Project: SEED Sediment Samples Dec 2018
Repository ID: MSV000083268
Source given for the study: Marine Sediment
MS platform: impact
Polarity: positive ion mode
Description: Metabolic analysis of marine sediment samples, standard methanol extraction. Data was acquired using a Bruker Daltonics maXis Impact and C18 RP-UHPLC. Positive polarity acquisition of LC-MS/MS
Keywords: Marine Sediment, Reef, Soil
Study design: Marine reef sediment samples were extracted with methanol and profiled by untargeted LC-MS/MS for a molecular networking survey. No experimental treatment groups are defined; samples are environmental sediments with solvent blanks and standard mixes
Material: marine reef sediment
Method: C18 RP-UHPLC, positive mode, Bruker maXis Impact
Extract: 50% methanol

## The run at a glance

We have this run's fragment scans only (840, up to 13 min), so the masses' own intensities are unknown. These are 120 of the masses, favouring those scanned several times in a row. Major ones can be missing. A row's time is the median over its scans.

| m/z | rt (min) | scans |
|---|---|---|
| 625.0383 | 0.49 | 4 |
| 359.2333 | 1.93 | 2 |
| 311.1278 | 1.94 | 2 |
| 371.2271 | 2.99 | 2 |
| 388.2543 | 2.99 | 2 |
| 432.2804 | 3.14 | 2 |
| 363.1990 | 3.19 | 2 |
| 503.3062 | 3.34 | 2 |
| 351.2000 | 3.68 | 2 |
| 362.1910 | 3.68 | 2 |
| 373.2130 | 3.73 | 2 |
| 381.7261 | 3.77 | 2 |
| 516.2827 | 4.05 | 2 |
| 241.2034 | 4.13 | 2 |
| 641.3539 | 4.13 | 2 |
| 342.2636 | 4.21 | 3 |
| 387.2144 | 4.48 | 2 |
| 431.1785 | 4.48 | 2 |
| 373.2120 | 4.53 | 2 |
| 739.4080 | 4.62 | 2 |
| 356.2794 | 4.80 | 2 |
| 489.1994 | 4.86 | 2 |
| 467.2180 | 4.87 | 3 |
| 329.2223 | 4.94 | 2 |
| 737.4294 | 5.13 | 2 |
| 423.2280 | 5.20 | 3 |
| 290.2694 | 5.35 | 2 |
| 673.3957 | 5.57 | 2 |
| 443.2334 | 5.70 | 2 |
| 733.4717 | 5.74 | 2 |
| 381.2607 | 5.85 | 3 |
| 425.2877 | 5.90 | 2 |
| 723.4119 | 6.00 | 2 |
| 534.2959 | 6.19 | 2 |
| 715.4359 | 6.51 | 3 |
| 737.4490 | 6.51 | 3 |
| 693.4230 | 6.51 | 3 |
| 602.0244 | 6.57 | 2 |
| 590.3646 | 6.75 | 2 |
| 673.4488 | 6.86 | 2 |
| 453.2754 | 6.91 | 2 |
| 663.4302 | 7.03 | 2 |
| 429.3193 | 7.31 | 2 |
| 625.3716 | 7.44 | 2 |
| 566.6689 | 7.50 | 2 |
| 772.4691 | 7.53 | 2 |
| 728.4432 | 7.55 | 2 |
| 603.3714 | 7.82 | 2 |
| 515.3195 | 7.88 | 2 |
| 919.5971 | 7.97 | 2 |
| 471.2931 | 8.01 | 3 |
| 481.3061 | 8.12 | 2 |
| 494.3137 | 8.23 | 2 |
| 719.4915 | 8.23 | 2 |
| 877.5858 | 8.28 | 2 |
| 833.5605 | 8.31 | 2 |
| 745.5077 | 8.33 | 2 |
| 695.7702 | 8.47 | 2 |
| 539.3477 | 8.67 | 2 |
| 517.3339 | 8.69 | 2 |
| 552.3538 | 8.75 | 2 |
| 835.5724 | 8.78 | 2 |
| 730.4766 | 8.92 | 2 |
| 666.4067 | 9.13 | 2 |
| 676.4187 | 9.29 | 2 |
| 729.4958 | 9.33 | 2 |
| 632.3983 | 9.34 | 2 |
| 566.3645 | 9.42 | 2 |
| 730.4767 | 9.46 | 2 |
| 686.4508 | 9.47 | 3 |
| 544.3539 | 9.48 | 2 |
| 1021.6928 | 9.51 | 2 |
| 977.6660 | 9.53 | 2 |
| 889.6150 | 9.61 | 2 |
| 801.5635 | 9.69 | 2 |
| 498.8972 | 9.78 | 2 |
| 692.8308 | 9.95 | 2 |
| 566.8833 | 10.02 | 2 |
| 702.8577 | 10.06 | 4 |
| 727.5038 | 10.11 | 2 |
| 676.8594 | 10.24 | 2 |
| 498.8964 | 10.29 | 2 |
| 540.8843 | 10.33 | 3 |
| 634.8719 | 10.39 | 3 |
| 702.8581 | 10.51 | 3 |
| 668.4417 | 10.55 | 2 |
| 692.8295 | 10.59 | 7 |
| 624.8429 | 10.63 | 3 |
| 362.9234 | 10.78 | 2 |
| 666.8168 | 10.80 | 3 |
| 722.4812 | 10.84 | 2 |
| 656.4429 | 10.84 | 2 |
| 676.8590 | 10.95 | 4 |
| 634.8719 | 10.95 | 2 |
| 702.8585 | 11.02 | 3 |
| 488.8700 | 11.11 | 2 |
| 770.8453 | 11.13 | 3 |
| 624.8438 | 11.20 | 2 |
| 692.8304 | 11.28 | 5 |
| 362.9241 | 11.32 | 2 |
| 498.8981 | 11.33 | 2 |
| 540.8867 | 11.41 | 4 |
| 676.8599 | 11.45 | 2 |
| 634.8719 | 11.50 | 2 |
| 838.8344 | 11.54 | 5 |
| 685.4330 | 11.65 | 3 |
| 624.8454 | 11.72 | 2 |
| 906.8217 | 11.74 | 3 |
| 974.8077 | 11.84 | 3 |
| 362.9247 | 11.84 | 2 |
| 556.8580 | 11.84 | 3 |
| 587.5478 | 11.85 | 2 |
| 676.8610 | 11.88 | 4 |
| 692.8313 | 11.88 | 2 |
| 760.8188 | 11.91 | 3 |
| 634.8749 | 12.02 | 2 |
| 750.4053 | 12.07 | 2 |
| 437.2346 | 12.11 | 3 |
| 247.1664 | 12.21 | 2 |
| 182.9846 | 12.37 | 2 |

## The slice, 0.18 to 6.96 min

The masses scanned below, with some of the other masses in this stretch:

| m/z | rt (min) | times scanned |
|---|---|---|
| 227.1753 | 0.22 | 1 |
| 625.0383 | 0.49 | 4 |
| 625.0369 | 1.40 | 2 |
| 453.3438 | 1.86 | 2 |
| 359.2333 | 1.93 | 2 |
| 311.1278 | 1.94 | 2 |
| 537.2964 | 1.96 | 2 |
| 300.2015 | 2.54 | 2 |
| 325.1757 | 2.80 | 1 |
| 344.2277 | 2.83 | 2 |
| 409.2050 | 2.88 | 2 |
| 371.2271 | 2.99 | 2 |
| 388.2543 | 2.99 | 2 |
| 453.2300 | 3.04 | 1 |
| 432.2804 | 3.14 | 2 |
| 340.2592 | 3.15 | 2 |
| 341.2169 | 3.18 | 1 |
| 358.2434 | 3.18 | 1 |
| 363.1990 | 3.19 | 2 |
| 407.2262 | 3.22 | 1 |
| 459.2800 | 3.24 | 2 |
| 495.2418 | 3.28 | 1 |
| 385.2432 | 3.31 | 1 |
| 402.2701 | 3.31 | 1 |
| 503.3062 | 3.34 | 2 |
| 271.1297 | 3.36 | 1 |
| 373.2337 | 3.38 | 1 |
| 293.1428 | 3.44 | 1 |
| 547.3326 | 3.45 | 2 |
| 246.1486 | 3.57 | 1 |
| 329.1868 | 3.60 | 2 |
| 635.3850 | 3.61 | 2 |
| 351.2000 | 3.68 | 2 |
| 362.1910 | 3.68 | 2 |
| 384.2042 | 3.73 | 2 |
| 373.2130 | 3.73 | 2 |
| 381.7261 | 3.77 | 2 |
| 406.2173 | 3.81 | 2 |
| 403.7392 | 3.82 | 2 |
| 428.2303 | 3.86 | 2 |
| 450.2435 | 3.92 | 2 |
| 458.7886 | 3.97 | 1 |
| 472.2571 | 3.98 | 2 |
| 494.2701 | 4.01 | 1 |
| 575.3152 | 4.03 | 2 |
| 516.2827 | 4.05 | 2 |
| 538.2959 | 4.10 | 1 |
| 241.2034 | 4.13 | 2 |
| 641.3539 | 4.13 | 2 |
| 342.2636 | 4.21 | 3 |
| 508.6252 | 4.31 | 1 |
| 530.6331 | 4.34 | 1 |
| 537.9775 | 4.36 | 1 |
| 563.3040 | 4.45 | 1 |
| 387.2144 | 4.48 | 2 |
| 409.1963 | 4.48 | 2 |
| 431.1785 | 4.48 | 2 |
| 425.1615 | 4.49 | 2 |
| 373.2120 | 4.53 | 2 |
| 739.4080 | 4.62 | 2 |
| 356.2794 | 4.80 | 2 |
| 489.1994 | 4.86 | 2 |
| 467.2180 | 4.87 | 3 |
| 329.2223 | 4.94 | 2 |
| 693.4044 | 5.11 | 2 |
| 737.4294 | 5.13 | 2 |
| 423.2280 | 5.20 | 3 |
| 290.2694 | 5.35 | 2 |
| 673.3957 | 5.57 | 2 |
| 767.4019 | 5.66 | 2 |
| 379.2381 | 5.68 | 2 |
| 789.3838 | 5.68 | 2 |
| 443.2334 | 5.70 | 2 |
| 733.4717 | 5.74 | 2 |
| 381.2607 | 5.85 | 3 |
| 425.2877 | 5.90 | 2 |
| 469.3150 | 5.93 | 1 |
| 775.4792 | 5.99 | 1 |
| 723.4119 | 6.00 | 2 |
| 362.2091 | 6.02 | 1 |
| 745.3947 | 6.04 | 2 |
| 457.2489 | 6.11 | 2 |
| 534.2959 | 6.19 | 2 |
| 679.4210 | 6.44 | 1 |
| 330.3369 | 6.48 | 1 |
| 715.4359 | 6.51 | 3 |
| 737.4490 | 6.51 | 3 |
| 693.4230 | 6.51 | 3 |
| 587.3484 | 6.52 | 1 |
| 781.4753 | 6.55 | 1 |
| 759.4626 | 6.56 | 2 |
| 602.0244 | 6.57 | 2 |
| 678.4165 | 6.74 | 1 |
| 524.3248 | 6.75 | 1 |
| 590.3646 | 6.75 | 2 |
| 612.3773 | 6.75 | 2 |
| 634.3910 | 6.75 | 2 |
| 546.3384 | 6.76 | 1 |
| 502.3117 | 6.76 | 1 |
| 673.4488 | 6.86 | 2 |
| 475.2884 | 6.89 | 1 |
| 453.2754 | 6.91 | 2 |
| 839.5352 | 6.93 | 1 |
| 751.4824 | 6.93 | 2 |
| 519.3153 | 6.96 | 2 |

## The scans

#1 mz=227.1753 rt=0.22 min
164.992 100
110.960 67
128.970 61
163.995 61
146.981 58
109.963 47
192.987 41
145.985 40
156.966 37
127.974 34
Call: The ion is C12H23N2O2+. A better scan would help confirm this. Much of the strong signal is not assigned to this ion.

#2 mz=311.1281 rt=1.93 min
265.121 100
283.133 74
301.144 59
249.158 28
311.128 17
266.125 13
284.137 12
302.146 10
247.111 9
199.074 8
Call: Tentative composition C19H19O4+. (p = 0.88).
Peak assignments: 247.111 = C18H15O+; 265.121 = C18H17O2+; 283.133 = C18H19O3+; 311.128 = C19H19O4+ (precursor)

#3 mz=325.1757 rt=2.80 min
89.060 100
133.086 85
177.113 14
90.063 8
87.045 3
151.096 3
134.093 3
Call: Small ions: 133.086 C6H13O3+, 89.060 C4H9O2+. Often a marker: 133.086 (polyethylene glycol unit), 89.060 (polyethylene glycol unit); isomers are possible. Formula: undetermined. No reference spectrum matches.

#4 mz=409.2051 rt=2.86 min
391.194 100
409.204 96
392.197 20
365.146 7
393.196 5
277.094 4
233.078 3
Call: Tentative composition C23H29N4OS+. A better scan would help confirm this. (p = 0.64).
Peak assignments: 391.194 = C23H27N4S+; 409.204 = C23H29N4OS+ (precursor)

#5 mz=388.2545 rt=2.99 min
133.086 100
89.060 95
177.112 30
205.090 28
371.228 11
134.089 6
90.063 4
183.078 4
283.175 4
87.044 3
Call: Likely Octaethylene glycol, OCCOCCOCCOCCOCCOCCOCCOCCO (C16H34O9, [M+NH4]+). (p = 0.86). Class: Organooxygen compounds.
Chance of each structure for C16H34O9 [M+NH4]+: Octaethylene glycol, OCCOCCOCCOCCOCCOCCOCCOCCO, p=0.86; not listed, p=0.14
Peak assignments: 89.060 = C4H9O2+; 133.086 = C6H13O3+; 177.112 = C8H17O4+; 371.228 = C16H35O9+

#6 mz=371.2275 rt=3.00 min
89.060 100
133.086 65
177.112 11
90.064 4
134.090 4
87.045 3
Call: Comes out with scan 5, and the two masses fit one molecule, C16H34O9, as [M+NH4]+ there and [M+H]+ here. Best structure, with high confidence: Octaethylene glycol, OCCOCCOCCOCCOCCOCCOCCOCCO (C16H34O9, [M+H]+). (p = 0.92). Class: Organooxygen compounds.
Chance of each structure for C16H34O9 [M+H]+: Octaethylene glycol, OCCOCCOCCOCCOCCOCCOCCOCCO, p=0.92; not listed, p=0.08
Peak assignments: 89.060 = C4H9O2+; 133.086 = C6H13O3+; 177.112 = C8H17O4+

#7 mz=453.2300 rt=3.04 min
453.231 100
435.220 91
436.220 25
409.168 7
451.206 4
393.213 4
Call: Ranked ion formulas (unconfirmed): C27H34ClN2O2+ 0.53. The first would be C27H33ClN2O2 as [M+H]+. Assuming C27H34ClN2O2+: fragments: 435.220 C27H32ClN2O+, 409.168 C24H26ClN2O2+. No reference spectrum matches.

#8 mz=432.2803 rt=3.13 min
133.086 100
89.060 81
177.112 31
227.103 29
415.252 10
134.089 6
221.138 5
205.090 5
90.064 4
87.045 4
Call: Likely Nonaethylene glycol, OCCOCCOCCOCCOCCOCCOCCOCCOCCO (C18H38O10, [M+NH4]+). (p = 0.86). Class: Organooxygen compounds.
Chance of each structure for C18H38O10 [M+NH4]+: Nonaethylene glycol, OCCOCCOCCOCCOCCOCCOCCOCCOCCO, p=0.86; not listed, p=0.14
Peak assignments: 89.060 = C4H9O2+; 133.086 = C6H13O3+; 177.112 = C8H17O4+; 221.138 = C10H21O5+

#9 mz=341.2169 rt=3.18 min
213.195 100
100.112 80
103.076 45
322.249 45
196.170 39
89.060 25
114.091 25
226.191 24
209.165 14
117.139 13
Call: Tentative composition C15H33O8+. Much of the strong signal is not assigned to this ion.

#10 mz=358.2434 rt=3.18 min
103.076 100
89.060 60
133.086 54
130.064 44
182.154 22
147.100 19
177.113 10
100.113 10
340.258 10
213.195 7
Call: Tentative composition C15H36NO8+. A better scan would help confirm this. (p = 0.87).
Peak assignments: 89.060 = C4H9O2+; 103.076 = C5H11O2+; 133.086 = C6H13O3+; 182.154 = C11H20NO+

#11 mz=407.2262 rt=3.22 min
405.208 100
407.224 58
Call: Tentative composition C17H36NaO9+. This ion alone may not settle the call.

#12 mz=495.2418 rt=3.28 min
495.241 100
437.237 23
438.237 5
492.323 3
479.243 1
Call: Tentative composition C20H40NaO12+. (p = 0.83)

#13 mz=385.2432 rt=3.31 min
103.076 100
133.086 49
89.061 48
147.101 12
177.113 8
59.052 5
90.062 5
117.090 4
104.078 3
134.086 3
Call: [M+H]+ of C17H36O9; best candidate, uncertain: COCCOCCOCCOCCOCCOCCOCCOCCO. (p = 0.67). Class: Organooxygen compounds.
Chance of each structure for C17H36O9 [M+H]+: COCCOCCOCCOCCOCCOCCOCCOCCO, p=0.67; not listed, p=0.33
Peak assignments: 103.076 = C5H11O2+; 133.086 = C6H13O3+; 147.101 = C7H15O3+

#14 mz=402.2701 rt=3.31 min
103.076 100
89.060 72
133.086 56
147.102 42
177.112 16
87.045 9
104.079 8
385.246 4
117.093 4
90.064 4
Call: Appears at about the same time as scan 13, and together they fit one molecule, C17H36O9, as [M+H]+ there and [M+NH4]+ here. Likely COCCOCCOCCOCCOCCOCCOCCOCCO (C17H36O9, [M+NH4]+). (p = 0.77). Class: Organooxygen compounds.
Chance of each structure for C17H36O9 [M+NH4]+: COCCOCCOCCOCCOCCOCCOCCOCCO, p=0.77; not listed, p=0.23
Peak assignments: 87.045 = C4H7O2+; 89.060 = C4H9O2+; 103.076 = C5H11O2+; 133.086 = C6H13O3+; 147.102 = C7H15O3+; 177.112 = C8H17O4+

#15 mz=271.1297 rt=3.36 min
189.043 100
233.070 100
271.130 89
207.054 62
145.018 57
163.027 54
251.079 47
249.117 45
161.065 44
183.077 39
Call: Reads as calcium adduct ion (CaC9H24N2O3Na+). (p = 0.55)

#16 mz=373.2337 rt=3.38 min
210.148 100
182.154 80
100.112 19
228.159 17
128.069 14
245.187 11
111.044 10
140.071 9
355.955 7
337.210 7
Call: Likely O=C(O)CCCCC(=O)NCCCCCCNC(=O)CCCCC(=O)O (C18H32N2O6, [M+H]+). (p = 0.78).
Chance of each structure for C18H32N2O6 [M+H]+: O=C(O)CCCCC(=O)NCCCCCCNC(=O)CCCCC(=O)O, p=0.78; not listed, p=0.22
Peak assignments: 100.112 = C6H14N+; 111.044 = C6H7O2+; 140.071 = C7H10NO2+; 182.154 = C11H20NO+; 210.148 = C12H20NO2+; 228.159 = C12H22NO3+

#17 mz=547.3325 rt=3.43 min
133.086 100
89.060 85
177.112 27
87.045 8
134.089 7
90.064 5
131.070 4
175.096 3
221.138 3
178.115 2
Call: Likely dodecaethylene glycol, OCCOCCOCCOCCOCCOCCOCCOCCOCCOCCOCCOCCO (C24H50O13, [M+H]+). (p = 0.83). Class: Organooxygen compounds.
Chance of each structure for C24H50O13 [M+H]+: dodecaethylene glycol, OCCOCCOCCOCCOCCOCCOCCOCCOCCOCCOCCOCCO, p=0.83; not listed, p=0.17
Peak assignments: 87.045 = C4H7O2+; 89.060 = C4H9O2+; 131.070 = C6H11O3+; 133.086 = C6H13O3+; 177.112 = C8H17O4+

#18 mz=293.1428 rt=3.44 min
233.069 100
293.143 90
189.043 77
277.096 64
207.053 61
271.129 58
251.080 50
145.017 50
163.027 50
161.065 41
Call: Reads as calcium adduct ion (CaC15H25O3+). (p = 0.55)

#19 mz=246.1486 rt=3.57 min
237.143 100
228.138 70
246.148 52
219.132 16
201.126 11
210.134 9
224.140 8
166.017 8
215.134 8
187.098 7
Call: Neutral losses: H2O to 228.138, CH3NO to 201.126. Formula: undetermined. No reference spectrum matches.

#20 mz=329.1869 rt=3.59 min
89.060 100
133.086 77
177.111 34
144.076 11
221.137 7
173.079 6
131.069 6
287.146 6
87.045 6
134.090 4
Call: Small ions: 133.086 C6H13O3+. Often a marker: 133.086 (polyethylene glycol unit); isomers are possible. Formula: undetermined. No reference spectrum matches.

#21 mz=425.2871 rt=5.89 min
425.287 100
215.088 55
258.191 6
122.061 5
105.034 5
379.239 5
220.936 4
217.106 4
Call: C22H42NaO6+; most likely C22H42O6 as [M+Na]+. No structure assigned. A better scan would help confirm this. (p = 0.70).
Peak assignments: 105.034 = C7H5O+; 215.088 = C8H16NaO5+; 217.106 = C10H17O5+; 425.287 = C22H42NaO6+ (precursor)

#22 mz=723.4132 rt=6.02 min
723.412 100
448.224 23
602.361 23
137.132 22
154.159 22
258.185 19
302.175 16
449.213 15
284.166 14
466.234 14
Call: C43H55N4O6+; most likely C43H54N4O6 as [M+H]+. No structure assigned. (p = 0.80).
Peak assignments: 137.132 = C10H17+; 154.159 = C10H20N+; 258.185 = C17H24NO+; 302.175 = C18H24NO3+; 723.412 = C43H55N4O6+ (precursor)

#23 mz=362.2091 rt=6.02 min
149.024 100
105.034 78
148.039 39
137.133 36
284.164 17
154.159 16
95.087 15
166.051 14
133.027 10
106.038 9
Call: Small ions: 154.159 C10H20N+. Formula: undetermined. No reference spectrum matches.

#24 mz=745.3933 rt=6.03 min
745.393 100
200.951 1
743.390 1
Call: Appears at about the same time as scan 22, and the two masses fit one molecule, C43H54N4O6, as [M+H]+ there and [M+Na]+ here. That would make the ion C43H54N4NaO6+.

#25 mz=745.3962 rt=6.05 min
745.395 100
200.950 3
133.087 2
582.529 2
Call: Comes out with scan 22, and together they fit one molecule, C43H54N4O6, as [M+H]+ there and [M+Na]+ here. The ion is then C43H54N4NaO6+.

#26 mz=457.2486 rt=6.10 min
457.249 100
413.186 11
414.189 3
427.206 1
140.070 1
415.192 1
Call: The ion is C29H33N2O3+. (p = 0.98). Class: Benzopyrans.
Chance of each structure: CCN(CC)c1ccc2c(-c3ccccc3C(=O)OC)c3ccc(=[N+](CC)CC)cc-3oc2c1 as [M]+, p=0.26; CCN(CC)c1ccc2c(c1)Oc1cc(N(CC)CC)ccc1C21OC(=O)c2cc(C)ccc21 as [M+H]+, p=0.04; not listed, p=0.70
Peak assignments: 140.070 = C7H10NO2+; 413.186 = C26H25N2O3+; 457.249 = C29H33N2O3+ (precursor)

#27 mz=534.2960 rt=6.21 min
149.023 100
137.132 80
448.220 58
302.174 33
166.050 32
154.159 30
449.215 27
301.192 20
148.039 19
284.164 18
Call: Small ions: 154.159 C10H20N+, 137.132 C10H17+. Formula: undetermined. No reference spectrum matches.

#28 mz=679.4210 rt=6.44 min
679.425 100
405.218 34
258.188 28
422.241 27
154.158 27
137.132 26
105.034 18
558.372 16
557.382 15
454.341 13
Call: C42H55N4O4+; most likely C42H54N4O4 as [M+H]+. No structure assigned. (p = 0.77).
Peak assignments: 105.034 = C7H5O+; 137.132 = C10H17+; 154.158 = C10H20N+; 405.218 = C25H29N2O3+; 454.341 = C28H44N3O2+; 557.382 = C35H49N4O2+; 558.372 = C40H48NO+; 679.425 = C42H55N4O4+ (precursor)

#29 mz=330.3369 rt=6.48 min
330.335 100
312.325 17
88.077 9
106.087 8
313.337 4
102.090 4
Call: The ion is C20H44NO2+. A better scan would help confirm this. (p = 0.98).
Peak assignments: 106.087 = C4H12NO2+; 312.325 = C20H42NO+; 330.335 = C20H44NO2+ (precursor)

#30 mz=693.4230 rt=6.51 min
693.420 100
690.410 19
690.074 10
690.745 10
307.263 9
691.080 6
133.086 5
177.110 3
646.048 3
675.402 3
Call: Small ions: 133.086 C6H13O3+. Often a marker: 133.086 (polyethylene glycol unit); isomers are possible. Formula: undetermined. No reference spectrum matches.

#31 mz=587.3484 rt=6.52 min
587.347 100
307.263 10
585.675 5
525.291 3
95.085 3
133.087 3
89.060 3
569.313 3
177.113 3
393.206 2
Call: Small ions: 95.085 C7H11+. Formula: undetermined. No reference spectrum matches.

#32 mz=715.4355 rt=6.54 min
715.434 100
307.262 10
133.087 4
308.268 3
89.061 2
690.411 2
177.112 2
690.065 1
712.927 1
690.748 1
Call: Formula: undetermined. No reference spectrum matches.

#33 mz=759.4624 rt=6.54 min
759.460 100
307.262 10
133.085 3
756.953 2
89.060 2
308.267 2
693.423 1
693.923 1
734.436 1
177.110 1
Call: Small ions: 89.060 C4H9O2+. Often a marker: 89.060 (polyethylene glycol unit); isomers are possible. Formula: undetermined. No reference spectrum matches.

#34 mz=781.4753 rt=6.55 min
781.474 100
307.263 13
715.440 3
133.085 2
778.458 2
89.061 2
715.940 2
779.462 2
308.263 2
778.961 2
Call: Tentative composition C42H69O13+. A better scan would help confirm this. (p = 0.71).
Peak assignments: 133.085 = C6H13O3+; 307.263 = C20H35O2+; 715.440 = C41H63O10+; 781.474 = C42H69O13+ (precursor)

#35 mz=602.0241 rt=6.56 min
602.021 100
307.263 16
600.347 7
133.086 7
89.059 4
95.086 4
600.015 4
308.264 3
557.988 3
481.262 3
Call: Small ions: 133.086 C6H13O3+, 89.059 C4H9O2+. Often a marker: 133.086 (polyethylene glycol unit), 89.059 (polyethylene glycol unit); isomers are possible. Formula: undetermined. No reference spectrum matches.

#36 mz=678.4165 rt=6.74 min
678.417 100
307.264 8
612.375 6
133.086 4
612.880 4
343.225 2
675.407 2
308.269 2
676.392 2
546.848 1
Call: Small ions: 133.086 C6H13O3+. Often a marker: 133.086 (polyethylene glycol unit); isomers are possible. Formula: undetermined. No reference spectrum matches.

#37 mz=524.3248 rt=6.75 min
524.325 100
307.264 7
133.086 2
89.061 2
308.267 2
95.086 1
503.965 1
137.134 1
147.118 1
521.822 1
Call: Small ions: 133.086 C6H13O3+. Often a marker: 133.086 (polyethylene glycol unit); isomers are possible. Formula: undetermined. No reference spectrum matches.

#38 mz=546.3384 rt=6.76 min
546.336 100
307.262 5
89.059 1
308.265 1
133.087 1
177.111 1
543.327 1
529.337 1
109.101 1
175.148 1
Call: Small ions: 109.101 C8H13+, 89.059 C4H9O2+. Often a marker: 89.059 (polyethylene glycol unit); isomers are possible. Formula: undetermined. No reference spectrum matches.

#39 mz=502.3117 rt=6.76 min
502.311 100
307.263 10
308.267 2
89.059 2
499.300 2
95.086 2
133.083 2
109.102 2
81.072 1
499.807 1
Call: Small ions: 95.086 C7H11+, 89.059 C4H9O2+. Often a marker: 89.059 (polyethylene glycol unit); isomers are possible. Formula: undetermined. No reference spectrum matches.

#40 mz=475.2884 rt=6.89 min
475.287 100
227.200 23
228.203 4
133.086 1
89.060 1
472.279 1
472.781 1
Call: Ranked ion formulas (unconfirmed): C28H43O4S+ 0.25. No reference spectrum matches.

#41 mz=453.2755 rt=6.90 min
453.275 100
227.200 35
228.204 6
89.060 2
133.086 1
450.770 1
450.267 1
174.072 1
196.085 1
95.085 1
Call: [M+H]+ of C27H36N2O4; best candidate, uncertain: Repaglinide, CCOc1cc(CC(=O)NC(CC(C)C)c2ccccc2N2CCCCC2)ccc1C(=O)O. A better scan would help confirm this. (p = 0.56).
Chance of each structure for C27H36N2O4 [M+H]+: Repaglinide, CCOc1cc(CC(=O)NC(CC(C)C)c2ccccc2N2CCCCC2)ccc1C(=O)O, p=0.56; not listed, p=0.44
Peak assignments: 227.200 = C14H27O2+; 453.275 = C27H37N2O4+ (precursor)

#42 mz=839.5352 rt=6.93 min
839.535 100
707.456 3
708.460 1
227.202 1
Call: Tentatively CCCCCCCCCCCC(=O)OCCOCCOCCOCCOCCOCCOCCOCCOCCOCCOCCOCCOCCOCCO or a related isomer (C40H80O16, [M+Na]+). (p = 0.54).
Peak assignments: 707.456 = C34H68NaO13+; 839.535 = C40H80NaO16+ (precursor)

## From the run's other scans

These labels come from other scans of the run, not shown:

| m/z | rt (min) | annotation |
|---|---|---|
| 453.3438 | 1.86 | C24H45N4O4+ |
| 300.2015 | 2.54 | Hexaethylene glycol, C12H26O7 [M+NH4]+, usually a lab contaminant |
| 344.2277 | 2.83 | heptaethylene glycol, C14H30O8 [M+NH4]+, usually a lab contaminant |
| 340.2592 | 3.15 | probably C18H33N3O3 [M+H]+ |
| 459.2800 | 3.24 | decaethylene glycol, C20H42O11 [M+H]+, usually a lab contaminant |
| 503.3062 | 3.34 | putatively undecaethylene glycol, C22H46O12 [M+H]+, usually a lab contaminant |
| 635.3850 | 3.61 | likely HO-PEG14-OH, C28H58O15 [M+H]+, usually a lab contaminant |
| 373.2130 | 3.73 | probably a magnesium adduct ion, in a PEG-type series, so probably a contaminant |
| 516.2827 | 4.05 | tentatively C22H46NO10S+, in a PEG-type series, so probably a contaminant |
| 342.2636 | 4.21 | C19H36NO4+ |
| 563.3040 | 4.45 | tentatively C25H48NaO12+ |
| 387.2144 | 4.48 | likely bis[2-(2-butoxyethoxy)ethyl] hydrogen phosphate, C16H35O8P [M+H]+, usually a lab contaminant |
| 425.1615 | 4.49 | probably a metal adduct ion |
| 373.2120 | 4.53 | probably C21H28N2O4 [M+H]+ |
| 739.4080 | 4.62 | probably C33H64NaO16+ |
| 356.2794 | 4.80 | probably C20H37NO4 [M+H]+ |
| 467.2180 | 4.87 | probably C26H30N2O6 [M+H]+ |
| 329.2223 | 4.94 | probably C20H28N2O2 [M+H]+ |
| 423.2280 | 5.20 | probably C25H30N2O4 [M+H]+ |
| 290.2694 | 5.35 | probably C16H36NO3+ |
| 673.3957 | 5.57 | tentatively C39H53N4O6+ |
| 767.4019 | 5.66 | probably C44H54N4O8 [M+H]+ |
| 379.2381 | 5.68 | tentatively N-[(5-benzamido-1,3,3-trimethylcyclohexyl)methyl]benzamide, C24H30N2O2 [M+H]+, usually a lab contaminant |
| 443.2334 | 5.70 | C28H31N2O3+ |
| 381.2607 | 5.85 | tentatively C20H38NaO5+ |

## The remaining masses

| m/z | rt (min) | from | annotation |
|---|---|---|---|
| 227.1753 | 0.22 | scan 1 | probably C12H23N2O2+ (the spectrum may be mixed) |
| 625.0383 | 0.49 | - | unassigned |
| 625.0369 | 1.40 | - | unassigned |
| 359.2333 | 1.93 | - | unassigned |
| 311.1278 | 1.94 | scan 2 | tentatively C19H19O4+ |
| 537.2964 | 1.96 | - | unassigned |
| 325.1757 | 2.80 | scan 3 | unassigned |
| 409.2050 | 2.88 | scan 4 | tentatively C23H29N4OS+ |
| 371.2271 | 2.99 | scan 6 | Octaethylene glycol, C16H34O9 [M+H]+, usually a lab contaminant |
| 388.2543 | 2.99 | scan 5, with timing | probably [M+NH4]+ of the molecule that gives 371.2271 (Octaethylene glycol), usually a lab contaminant |
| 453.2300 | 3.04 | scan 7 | unassigned |
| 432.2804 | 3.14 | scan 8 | likely Nonaethylene glycol, C18H38O10 [M+NH4]+, usually a lab contaminant |
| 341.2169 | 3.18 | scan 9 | tentatively C15H33O8+ (the spectrum may be mixed) |
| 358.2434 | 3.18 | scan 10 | tentatively C15H36NO8+ |
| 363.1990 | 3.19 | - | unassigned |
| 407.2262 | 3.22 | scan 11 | tentatively C17H36NaO9+ |
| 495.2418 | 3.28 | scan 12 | tentatively C20H40NaO12+ |
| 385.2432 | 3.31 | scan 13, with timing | probably [M+H]+ of the molecule that gives 402.2701 (likely COCCOCCOCCOCCOCCOCCOCCOCCO), usually a lab contaminant |
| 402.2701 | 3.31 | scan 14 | likely COCCOCCOCCOCCOCCOCCOCCOCCO, C17H36O9 [M+NH4]+, usually a lab contaminant |
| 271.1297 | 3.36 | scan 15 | probably a calcium adduct ion, in a PEG-type series, so probably a contaminant |
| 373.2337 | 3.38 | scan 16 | likely O=C(O)CCCCC(=O)NCCCCCCNC(=O)CCCCC(=O)O, C18H32N2O6 [M+H]+, usually a lab contaminant |
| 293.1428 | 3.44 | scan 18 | probably a calcium adduct ion, in a PEG-type series, so probably a contaminant |
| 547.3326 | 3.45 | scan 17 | likely dodecaethylene glycol, C24H50O13 [M+H]+, usually a lab contaminant |
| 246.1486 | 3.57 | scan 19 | unassigned |
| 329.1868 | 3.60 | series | likely a PEG-type polymer or detergent, in a series 44.026 Da apart in neutral mass |
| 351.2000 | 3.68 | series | likely a PEG-type polymer or detergent, in a series 44.026 Da apart in neutral mass |
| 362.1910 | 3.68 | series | likely a PEG-type polymer or detergent, in a series 44.026 Da apart in neutral mass |
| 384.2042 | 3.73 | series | likely a PEG-type polymer or detergent, in a series 44.026 Da apart in neutral mass |
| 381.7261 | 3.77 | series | likely a PEG-type polymer or detergent, in a series 44.026 Da apart in neutral mass |
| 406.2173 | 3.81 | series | likely a PEG-type polymer or detergent, in a series 44.026 Da apart in neutral mass |
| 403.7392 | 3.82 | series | likely a PEG-type polymer or detergent, in a series 44.026 Da apart in neutral mass |
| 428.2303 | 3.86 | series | likely a PEG-type polymer or detergent, in a series 44.026 Da apart in neutral mass |
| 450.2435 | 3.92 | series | likely a PEG-type polymer or detergent, in a series 44.026 Da apart in neutral mass |
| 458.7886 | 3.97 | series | likely a PEG-type polymer or detergent, in a series 44.026 Da apart in neutral mass |
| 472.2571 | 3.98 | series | likely a PEG-type polymer or detergent, in a series 44.026 Da apart in neutral mass |
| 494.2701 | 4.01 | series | likely a PEG-type polymer or detergent, in a series 44.026 Da apart in neutral mass |
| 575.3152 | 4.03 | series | likely a PEG-type polymer or detergent, in a series 44.026 Da apart in neutral mass |
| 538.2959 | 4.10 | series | likely a PEG-type polymer or detergent, in a series 44.026 Da apart in neutral mass |
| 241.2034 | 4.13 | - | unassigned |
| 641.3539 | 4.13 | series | likely a PEG-type polymer or detergent, in a series 44.026 Da apart in neutral mass |
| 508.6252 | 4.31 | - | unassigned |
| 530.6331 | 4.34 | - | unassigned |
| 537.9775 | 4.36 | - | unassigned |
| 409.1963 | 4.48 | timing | probably [M+Na]+ of the molecule that gives 387.2144 (C16H35O8P), usually a lab contaminant |
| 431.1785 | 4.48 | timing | probably [M+2Na-H]+ of the molecule that gives 387.2144 (C16H35O8P), usually a lab contaminant |
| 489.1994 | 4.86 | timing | probably [M+Na]+ of the molecule that gives 467.2180 (C26H30N2O6) |
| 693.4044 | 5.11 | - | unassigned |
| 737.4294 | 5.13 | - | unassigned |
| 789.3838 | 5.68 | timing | probably [M+Na]+ of the molecule that gives 767.4019 (C44H54N4O8) |
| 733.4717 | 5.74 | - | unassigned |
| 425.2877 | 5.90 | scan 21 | probably C22H42O6 [M+Na]+ |
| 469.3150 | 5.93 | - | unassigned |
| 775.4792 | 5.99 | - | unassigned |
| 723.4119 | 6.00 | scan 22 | probably C43H54N4O6 [M+H]+ |
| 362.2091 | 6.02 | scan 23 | unassigned |
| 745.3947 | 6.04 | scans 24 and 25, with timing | probably [M+Na]+ of the molecule that gives 723.4119 (C43H54N4O6) |
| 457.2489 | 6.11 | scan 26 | C29H33N2O3+ |
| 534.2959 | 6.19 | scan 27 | unassigned |
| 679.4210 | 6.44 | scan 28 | probably C42H54N4O4 [M+H]+ |
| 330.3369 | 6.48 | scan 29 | probably C20H44NO2+ |
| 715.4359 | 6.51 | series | likely a PEG-type polymer or detergent, in a series 44.026 Da apart in neutral mass |
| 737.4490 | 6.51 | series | likely a PEG-type polymer or detergent, in a series 44.026 Da apart in neutral mass |
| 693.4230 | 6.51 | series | likely a PEG-type polymer or detergent, in a series 44.026 Da apart in neutral mass |
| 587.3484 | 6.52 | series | likely a PEG-type polymer or detergent, in a series 44.026 Da apart in neutral mass |
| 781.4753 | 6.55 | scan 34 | tentatively C42H69O13+, in a PEG-type series, so probably a contaminant |
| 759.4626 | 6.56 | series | likely a PEG-type polymer or detergent, in a series 44.026 Da apart in neutral mass |
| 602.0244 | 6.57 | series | likely a PEG-type polymer or detergent, in a series 44.026 Da apart in neutral mass |
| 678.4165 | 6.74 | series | likely a PEG-type polymer or detergent, in a series 44.026 Da apart in neutral mass |
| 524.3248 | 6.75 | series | likely a PEG-type polymer or detergent, in a series 44.026 Da apart in neutral mass |
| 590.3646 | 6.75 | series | likely a PEG-type polymer or detergent, in a series 44.026 Da apart in neutral mass |
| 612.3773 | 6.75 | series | likely a PEG-type polymer or detergent, in a series 44.026 Da apart in neutral mass |
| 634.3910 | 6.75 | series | likely a PEG-type polymer or detergent, in a series 44.026 Da apart in neutral mass |
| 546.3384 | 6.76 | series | likely a PEG-type polymer or detergent, in a series 44.026 Da apart in neutral mass |
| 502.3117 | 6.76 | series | likely a PEG-type polymer or detergent, in a series 44.026 Da apart in neutral mass |
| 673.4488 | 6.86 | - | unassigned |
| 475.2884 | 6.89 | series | likely a PEG-type polymer or detergent, in a series 44.026 Da apart in neutral mass |
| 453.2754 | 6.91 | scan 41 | tentatively Repaglinide, C27H36N2O4 [M+H]+ |
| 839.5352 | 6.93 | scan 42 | tentatively CCCCCCCCCCCC(=O)OCCOCCOCCOCCOCCOCCOCCOCCOCCOCCOCCOCCOCCOCCO or an isomer, C40H80O16 [M+Na]+, usually a lab contaminant |
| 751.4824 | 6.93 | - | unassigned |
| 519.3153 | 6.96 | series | likely a PEG-type polymer or detergent, in a series 44.026 Da apart in neutral mass |

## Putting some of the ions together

- At 2.99 min, 2 masses probably come from one molecule, Octaethylene glycol (C16H34O9), usually a lab contaminant: 371.2271 [M+H]+ and 388.2543 [M+NH4]+.
- At 3.31 min, 2 masses probably come from one molecule, likely COCCOCCOCCOCCOCCOCCOCCOCCO (C17H36O9), usually a lab contaminant: 402.2701 [M+NH4]+ and 385.2432 [M+H]+.
- At 4.48 min, 3 masses probably come from one molecule, likely bis[2-(2-butoxyethoxy)ethyl] hydrogen phosphate (C16H35O8P), usually a lab contaminant: 387.2144 [M+H]+, 409.1963 [M+Na]+ and 431.1785 [M+2Na-H]+.
- At 4.87 min, 2 masses probably come from one molecule, C26H30N2O6: 467.2180 [M+H]+ and 489.1994 [M+Na]+.
- At 5.66 min, 2 masses probably come from one molecule, C44H54N4O8: 767.4019 [M+H]+ and 789.3838 [M+Na]+.
- At 6.00 min, 2 masses probably come from one molecule, C43H54N4O6: 723.4119 [M+H]+ and 745.3947 [M+Na]+.